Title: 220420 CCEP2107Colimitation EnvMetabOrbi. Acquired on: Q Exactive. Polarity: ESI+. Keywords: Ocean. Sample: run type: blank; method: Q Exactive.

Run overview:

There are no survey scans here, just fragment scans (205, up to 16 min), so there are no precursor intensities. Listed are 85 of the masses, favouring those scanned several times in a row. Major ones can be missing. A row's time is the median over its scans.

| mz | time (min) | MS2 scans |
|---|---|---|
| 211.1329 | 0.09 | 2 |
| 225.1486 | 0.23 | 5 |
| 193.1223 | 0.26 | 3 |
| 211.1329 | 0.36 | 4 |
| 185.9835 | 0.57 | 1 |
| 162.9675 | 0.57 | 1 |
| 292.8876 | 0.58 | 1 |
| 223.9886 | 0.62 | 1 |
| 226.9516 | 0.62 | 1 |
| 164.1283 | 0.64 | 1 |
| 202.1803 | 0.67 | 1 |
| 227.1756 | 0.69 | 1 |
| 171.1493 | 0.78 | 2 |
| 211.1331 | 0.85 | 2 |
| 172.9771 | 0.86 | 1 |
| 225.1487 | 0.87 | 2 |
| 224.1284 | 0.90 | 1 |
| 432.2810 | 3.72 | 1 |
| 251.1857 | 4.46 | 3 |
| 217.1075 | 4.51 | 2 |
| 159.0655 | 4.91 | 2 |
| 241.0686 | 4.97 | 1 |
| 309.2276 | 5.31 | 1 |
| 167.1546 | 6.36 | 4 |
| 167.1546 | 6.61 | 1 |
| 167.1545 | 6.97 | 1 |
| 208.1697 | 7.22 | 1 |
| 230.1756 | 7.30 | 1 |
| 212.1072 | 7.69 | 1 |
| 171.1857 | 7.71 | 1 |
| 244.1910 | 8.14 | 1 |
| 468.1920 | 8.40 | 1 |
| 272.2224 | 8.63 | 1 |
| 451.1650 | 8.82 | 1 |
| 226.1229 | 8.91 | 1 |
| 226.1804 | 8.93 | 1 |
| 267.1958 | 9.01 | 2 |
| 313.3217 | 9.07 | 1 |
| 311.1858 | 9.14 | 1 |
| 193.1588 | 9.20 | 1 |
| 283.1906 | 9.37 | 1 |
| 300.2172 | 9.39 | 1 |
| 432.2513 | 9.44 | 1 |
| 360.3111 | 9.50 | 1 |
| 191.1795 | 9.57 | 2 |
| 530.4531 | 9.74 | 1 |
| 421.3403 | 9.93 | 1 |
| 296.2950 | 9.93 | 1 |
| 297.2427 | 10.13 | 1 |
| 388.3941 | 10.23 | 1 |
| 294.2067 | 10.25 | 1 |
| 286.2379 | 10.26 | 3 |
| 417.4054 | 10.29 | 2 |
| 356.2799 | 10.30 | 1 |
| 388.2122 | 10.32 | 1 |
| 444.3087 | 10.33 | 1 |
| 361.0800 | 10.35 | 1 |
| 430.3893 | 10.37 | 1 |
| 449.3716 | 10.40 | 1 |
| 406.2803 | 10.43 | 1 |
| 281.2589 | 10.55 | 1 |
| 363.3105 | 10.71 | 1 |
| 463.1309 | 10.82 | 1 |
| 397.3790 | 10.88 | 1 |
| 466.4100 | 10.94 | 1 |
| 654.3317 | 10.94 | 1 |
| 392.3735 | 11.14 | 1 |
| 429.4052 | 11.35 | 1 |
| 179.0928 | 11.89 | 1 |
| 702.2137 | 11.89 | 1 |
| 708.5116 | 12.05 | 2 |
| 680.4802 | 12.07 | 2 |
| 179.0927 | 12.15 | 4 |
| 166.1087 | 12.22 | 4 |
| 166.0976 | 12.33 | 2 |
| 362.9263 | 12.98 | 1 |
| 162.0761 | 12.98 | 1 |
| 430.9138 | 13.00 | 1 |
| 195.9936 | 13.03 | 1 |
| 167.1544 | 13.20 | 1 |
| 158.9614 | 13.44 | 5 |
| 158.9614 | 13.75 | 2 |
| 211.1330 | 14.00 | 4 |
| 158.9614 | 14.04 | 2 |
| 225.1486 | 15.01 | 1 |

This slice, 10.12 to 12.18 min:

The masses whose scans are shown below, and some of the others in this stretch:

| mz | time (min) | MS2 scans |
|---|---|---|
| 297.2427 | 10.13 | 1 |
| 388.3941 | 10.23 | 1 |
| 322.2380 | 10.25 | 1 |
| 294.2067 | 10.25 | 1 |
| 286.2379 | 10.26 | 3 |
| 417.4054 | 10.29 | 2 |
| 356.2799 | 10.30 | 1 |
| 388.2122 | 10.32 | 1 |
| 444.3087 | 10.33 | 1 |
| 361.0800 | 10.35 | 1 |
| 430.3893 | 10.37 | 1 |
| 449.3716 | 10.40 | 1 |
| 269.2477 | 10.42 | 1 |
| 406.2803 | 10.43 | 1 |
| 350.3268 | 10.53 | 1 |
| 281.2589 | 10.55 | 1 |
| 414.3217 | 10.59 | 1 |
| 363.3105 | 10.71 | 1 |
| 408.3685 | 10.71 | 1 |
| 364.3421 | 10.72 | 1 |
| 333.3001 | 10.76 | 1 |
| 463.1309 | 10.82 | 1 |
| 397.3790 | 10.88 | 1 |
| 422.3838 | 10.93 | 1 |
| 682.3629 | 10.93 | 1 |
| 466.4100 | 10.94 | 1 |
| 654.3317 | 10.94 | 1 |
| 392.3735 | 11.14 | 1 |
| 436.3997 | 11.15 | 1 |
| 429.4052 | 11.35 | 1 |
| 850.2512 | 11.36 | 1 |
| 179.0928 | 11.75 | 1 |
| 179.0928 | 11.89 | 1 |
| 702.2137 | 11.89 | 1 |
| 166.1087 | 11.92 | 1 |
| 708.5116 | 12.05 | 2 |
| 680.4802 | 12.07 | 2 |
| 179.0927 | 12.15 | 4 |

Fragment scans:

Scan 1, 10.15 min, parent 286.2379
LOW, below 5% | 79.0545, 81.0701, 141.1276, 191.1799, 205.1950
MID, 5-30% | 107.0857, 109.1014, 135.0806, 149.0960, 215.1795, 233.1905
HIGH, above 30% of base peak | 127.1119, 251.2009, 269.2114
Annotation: The ion is C16H32NO3+. (p = 1.00).
Fragment ions:
  269.2114 = C16H29O3+ (loss of NH3)
  251.2009 = C16H27O2+ (loss of H2O + NH3)
  233.1905 = C16H25O+ (loss of 2 H2O + NH3)
  215.1795 = C16H23+
  205.1950 = C15H25+
  149.0960 = C10H13O+
  141.1276 = C9H17O+
  135.0806 = C9H11O+
  127.1119 = C8H15O+
  109.1014 = C8H13+
  107.0857 = C8H11+
  79.0545 = C6H7+

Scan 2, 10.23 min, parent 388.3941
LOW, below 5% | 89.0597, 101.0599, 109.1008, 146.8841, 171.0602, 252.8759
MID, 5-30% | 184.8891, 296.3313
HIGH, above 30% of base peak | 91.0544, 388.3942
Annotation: Tentatively N-Benzyldimethylstearyl ammonium, CCCCCCCCCCCCCCCCCC[N+](C)(C)Cc1ccccc1 or a related isomer (C27H50N, [M]+). (p = 0.62).
Fragment ions:
  388.3942 = C27H50N+ precursor
  296.3313 = C20H42N+ (loss of C7H8)
  91.0544 = C7H7+

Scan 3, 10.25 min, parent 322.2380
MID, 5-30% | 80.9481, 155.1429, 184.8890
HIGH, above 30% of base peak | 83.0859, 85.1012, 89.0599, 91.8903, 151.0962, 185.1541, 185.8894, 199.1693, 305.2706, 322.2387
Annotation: The ion is C19H32NO3+. This scan alone may not settle the call.

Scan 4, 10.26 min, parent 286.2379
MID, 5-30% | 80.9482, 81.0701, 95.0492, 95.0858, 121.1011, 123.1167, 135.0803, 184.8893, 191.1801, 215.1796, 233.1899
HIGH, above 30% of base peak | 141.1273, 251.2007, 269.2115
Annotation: The ion is C16H32NO3+. (p = 1.00).
Fragment ions:
  269.2115 = C16H29O3+ (loss of NH3)
  251.2007 = C16H27O2+ (loss of H2O + NH3)
  233.1899 = C16H25O+ (loss of 2 H2O + NH3)
  215.1796 = C16H23+
  191.1801 = C14H23+
  141.1273 = C9H17O+
  135.0803 = C9H11O+
  123.1167 = C9H15+
  121.1011 = C9H13+
  95.0858 = C7H11+
  95.0492 = C6H7O+
  81.0701 = C6H9+

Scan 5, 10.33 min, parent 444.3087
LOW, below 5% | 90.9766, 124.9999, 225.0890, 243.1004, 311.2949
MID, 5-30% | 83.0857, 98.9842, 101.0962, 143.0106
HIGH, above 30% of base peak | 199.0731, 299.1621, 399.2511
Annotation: Ion C20H47NO7P+, likely [M+NH4]+ of C20H43O7P; structure open. (p = 0.84).
Candidates for C20H43O7P [M+NH4]+, with the chance of each:
  CCCCCCOCCOP(=O)(OCCOCCCC)OCCOCCCC (in silico) (0.10)
  other (0.90)
Fragment ions:
  399.2511 = C18H40O7P+ (loss of C2H7N)
  299.1621 = C12H28O6P+
  199.0731 = C6H16O5P+
  143.0106 = C2H8O5P+
  101.0962 = C6H13O+
  98.9842 = H4O4P+
  83.0857 = C6H11+

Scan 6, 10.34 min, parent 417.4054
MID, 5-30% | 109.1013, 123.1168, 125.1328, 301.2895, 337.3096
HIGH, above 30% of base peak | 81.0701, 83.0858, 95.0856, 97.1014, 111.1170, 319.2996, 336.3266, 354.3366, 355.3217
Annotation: By mass alone: 125.1328 C9H17+, 123.1168 C9H15+, 111.1170 C8H15+, 109.1013 C8H13+, 97.1014 C7H13+, 95.0856 C7H11+, 83.0858 C6H11+, 81.0701 C6H9+. Tentative formulas, best first: C24H53N2O3+, score 0.17. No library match.

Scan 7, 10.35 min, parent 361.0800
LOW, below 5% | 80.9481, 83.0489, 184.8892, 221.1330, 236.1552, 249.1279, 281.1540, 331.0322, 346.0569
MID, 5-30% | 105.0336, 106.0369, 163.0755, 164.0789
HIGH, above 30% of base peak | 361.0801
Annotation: Tentative formulas, best first: C13H18N2O8P+, score 0.29; C14H18ClN2O7+, score 0.25; C18H14N2NaO5+, score 0.10. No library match.

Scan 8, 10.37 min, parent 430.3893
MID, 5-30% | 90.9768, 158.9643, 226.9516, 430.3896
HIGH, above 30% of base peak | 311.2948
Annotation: Tentatively bis(2-hydroxyethyl)-methyl-(2-octadecanoyloxyethyl)azanium, CCCCCCCCCCCCCCCCCC(=O)OCC[N+](C)(CCO)CCO or a related isomer (C25H52NO4, [M]+). (p = 0.58).
Fragment ions:
  430.3896 = C25H52NO4+ precursor
  311.2948 = C20H39O2+

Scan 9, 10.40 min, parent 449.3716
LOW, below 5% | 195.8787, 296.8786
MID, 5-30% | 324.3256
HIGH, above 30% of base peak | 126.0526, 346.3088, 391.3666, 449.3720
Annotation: Tentatively carboxymethyl-dimethyl-[3-(octadecanoylamino)propyl]azanium, CCCCCCCCCCCCCCCCCC(=O)NCCC[N+](C)(C)CC(=O)[O-] or a related isomer (C25H50N2O3, [M+Na]+). (p = 0.58).
Fragment ions:
  449.3720 = C25H50N2NaO3+ precursor
  391.3666 = C23H48N2NaO+ (loss of C2H2O2)
  346.3088 = C21H41NNaO+
  324.3256 = C21H42NO+
  126.0526 = C4H9NNaO2+

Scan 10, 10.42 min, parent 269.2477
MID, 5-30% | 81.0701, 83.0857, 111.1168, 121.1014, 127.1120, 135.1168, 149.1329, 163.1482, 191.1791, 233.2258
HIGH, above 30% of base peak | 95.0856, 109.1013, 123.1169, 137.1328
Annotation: Ion C17H33O2+, likely [M+H]+ of C17H32O2; structure open. (p = 0.83).
Fragment ions:
  233.2258 = C17H29+ (loss of 2 H2O)
  191.1791 = C14H23+
  137.1328 = C10H17+
  135.1168 = C10H15+
  127.1120 = C8H15O+
  123.1169 = C9H15+
  121.1014 = C9H13+
  111.1168 = C8H15+
  109.1013 = C8H13+
  95.0856 = C7H11+
  83.0857 = C6H11+
  81.0701 = C6H9+

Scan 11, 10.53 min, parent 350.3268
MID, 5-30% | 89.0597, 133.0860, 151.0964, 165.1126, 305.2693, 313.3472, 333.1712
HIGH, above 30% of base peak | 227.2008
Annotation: The ion is C19H44NO4+. Much of the strong signal is not assigned to this ion.

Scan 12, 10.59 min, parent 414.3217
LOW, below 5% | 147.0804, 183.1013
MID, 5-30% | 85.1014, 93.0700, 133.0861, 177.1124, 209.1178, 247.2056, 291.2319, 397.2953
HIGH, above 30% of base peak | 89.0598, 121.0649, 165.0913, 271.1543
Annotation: Ion C23H44NO5+, likely [M+NH4]+ of C23H40O5; structure open. (p = 1.00).
Fragment ions:
  397.2953 = C23H41O5+ (loss of NH3)
  271.1543 = C14H23O5+
  209.1178 = C12H17O3+
  165.0913 = C10H13O2+
  147.0804 = C10H11O+
  121.0649 = C8H9O+
  93.0700 = C7H9+
  85.1014 = C6H13+

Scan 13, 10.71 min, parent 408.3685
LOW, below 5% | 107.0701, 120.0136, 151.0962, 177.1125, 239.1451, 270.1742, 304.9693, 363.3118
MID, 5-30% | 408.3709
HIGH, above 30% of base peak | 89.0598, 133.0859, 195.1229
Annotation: Ion C22H50NO5+, likely [M+NH4]+ of C22H46O5; structure open. (p = 0.84). Likely class: Organooxygen compounds.
Candidates for C22H46O5 [M+NH4]+, with the chance of each:
  2-[2-[2-(2-tetradecoxyethoxy)ethoxy]ethoxy]ethanol, CCCCCCCCCCCCCCOCCOCCOCCOCCO (0.30)
  CCCCCCCCCCCCC(C)OCCOCCOCCOCCO (in silico) (0.03)
  other (0.67)
Fragment ions:
  408.3709 = C22H50NO5+ precursor
  195.1229 = C8H19O5+
  151.0962 = C6H15O4+

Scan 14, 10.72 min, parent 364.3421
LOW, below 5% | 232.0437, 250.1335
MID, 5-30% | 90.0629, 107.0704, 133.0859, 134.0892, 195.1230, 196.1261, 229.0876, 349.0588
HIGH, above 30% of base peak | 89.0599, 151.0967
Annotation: Ion C20H46NO4+, likely [M+NH4]+ of C20H42O4; structure open. (p = 0.77).
Candidates for C20H42O4 [M+NH4]+, with the chance of each:
  2-[2-(2-tetradecoxyethoxy)ethoxy]ethanol, CCCCCCCCCCCCCCOCCOCCOCCO (0.51)
  2-[2-(2-tetradecan-2-yloxyethoxy)ethoxy]ethanol, CCCCCCCCCCCCC(C)OCCOCCOCCO (0.05)
  other (0.44)
Fragment ions:
  151.0967 = C6H15O4+
  107.0704 = C4H11O3+

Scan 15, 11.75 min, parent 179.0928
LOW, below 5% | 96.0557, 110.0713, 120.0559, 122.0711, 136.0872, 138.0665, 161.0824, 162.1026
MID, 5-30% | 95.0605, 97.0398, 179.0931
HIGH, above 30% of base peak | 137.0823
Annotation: The ion is C8H11N4O+. (p = 0.96).
Fragment ions:
  179.0931 = C8H11N4O+ precursor
  137.0823 = C6H9N4+ (loss of C2H2O)
  120.0559 = C6H6N3+ (loss of C2H5NO)
  97.0398 = C4H5N2O+ (loss of C4H6N2)
  95.0605 = C5H7N2+ (loss of C3H4N2O)

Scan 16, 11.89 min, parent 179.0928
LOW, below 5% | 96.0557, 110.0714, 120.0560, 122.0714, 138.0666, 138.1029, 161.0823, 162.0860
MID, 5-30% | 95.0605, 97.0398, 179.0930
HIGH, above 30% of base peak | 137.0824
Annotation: The ion is C8H11N4O+. (p = 1.00).
Fragment ions:
  179.0930 = C8H11N4O+ precursor
  138.0666 = C6H8N3O+ (loss of C2H3N)
  137.0824 = C6H9N4+ (loss of C2H2O)
  97.0398 = C4H5N2O+ (loss of C4H6N2)
  95.0605 = C5H7N2+ (loss of C3H4N2O)

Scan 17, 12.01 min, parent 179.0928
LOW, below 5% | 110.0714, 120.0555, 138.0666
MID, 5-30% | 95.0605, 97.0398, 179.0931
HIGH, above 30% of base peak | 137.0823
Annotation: The ion is C8H11N4O+. (p = 0.96).
Fragment ions:
  179.0931 = C8H11N4O+ precursor
  137.0823 = C6H9N4+ (loss of C2H2O)
  97.0398 = C4H5N2O+ (loss of C4H6N2)
  95.0605 = C5H7N2+ (loss of C3H4N2O)

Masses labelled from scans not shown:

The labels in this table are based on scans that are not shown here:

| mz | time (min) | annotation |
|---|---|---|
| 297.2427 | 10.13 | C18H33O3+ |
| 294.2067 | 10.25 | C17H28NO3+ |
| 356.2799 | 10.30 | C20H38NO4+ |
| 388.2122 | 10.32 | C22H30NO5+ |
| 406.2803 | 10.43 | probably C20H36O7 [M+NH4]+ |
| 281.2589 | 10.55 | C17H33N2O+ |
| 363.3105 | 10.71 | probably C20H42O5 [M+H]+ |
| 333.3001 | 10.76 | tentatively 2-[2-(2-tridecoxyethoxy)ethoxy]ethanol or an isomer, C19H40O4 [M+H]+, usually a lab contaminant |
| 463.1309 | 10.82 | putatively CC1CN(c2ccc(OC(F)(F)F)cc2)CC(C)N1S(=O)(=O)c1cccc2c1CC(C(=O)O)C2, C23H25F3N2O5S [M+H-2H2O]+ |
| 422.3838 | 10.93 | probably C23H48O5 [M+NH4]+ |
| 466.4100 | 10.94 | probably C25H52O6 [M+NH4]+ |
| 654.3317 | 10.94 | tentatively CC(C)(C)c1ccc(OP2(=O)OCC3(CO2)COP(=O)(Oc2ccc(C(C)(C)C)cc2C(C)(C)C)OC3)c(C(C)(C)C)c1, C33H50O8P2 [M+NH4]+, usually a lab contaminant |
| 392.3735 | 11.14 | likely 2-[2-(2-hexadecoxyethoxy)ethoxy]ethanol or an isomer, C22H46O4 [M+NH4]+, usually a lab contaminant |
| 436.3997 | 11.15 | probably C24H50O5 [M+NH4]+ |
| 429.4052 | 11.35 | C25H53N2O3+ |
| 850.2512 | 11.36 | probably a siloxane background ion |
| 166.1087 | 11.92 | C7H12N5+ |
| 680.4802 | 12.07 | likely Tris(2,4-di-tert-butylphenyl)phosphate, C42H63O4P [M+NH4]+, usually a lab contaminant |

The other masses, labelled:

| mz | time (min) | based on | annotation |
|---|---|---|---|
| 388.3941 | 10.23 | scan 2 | tentatively N-Benzyldimethylstearyl ammonium or an isomer, C27H50N [M]+, usually a lab contaminant |
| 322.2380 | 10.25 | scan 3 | probably C19H32NO3+ |
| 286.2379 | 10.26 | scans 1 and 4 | C16H32NO3+ |
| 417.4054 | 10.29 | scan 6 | not assigned |
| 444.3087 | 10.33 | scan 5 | probably C20H43O7P [M+NH4]+ |
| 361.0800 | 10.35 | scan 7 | not assigned |
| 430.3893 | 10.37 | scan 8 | tentatively bis(2-hydroxyethyl)-methyl-(2-octadecanoyloxyethyl)azanium or an isomer, C25H52NO4 [M]+, usually a lab contaminant |
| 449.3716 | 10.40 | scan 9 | tentatively carboxymethyl-dimethyl-[3-(octadecanoylamino)propyl]azanium or an isomer, C25H50N2O3 [M+Na]+, usually a lab contaminant |
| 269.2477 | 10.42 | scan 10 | probably C17H32O2 [M+H]+ |
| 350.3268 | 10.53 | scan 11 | probably C19H44NO4+ (the spectrum may be mixed) |
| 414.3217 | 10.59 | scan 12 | probably C23H40O5 [M+NH4]+ |
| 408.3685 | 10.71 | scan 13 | probably C22H46O5 [M+NH4]+ |
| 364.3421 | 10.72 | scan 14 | probably C20H42O4 [M+NH4]+ |
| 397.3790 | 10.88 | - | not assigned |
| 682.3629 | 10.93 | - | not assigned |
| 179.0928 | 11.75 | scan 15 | C8H11N4O+ |
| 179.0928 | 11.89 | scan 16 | C8H11N4O+ |
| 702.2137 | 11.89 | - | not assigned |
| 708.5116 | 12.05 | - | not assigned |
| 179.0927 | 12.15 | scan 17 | C8H11N4O+ |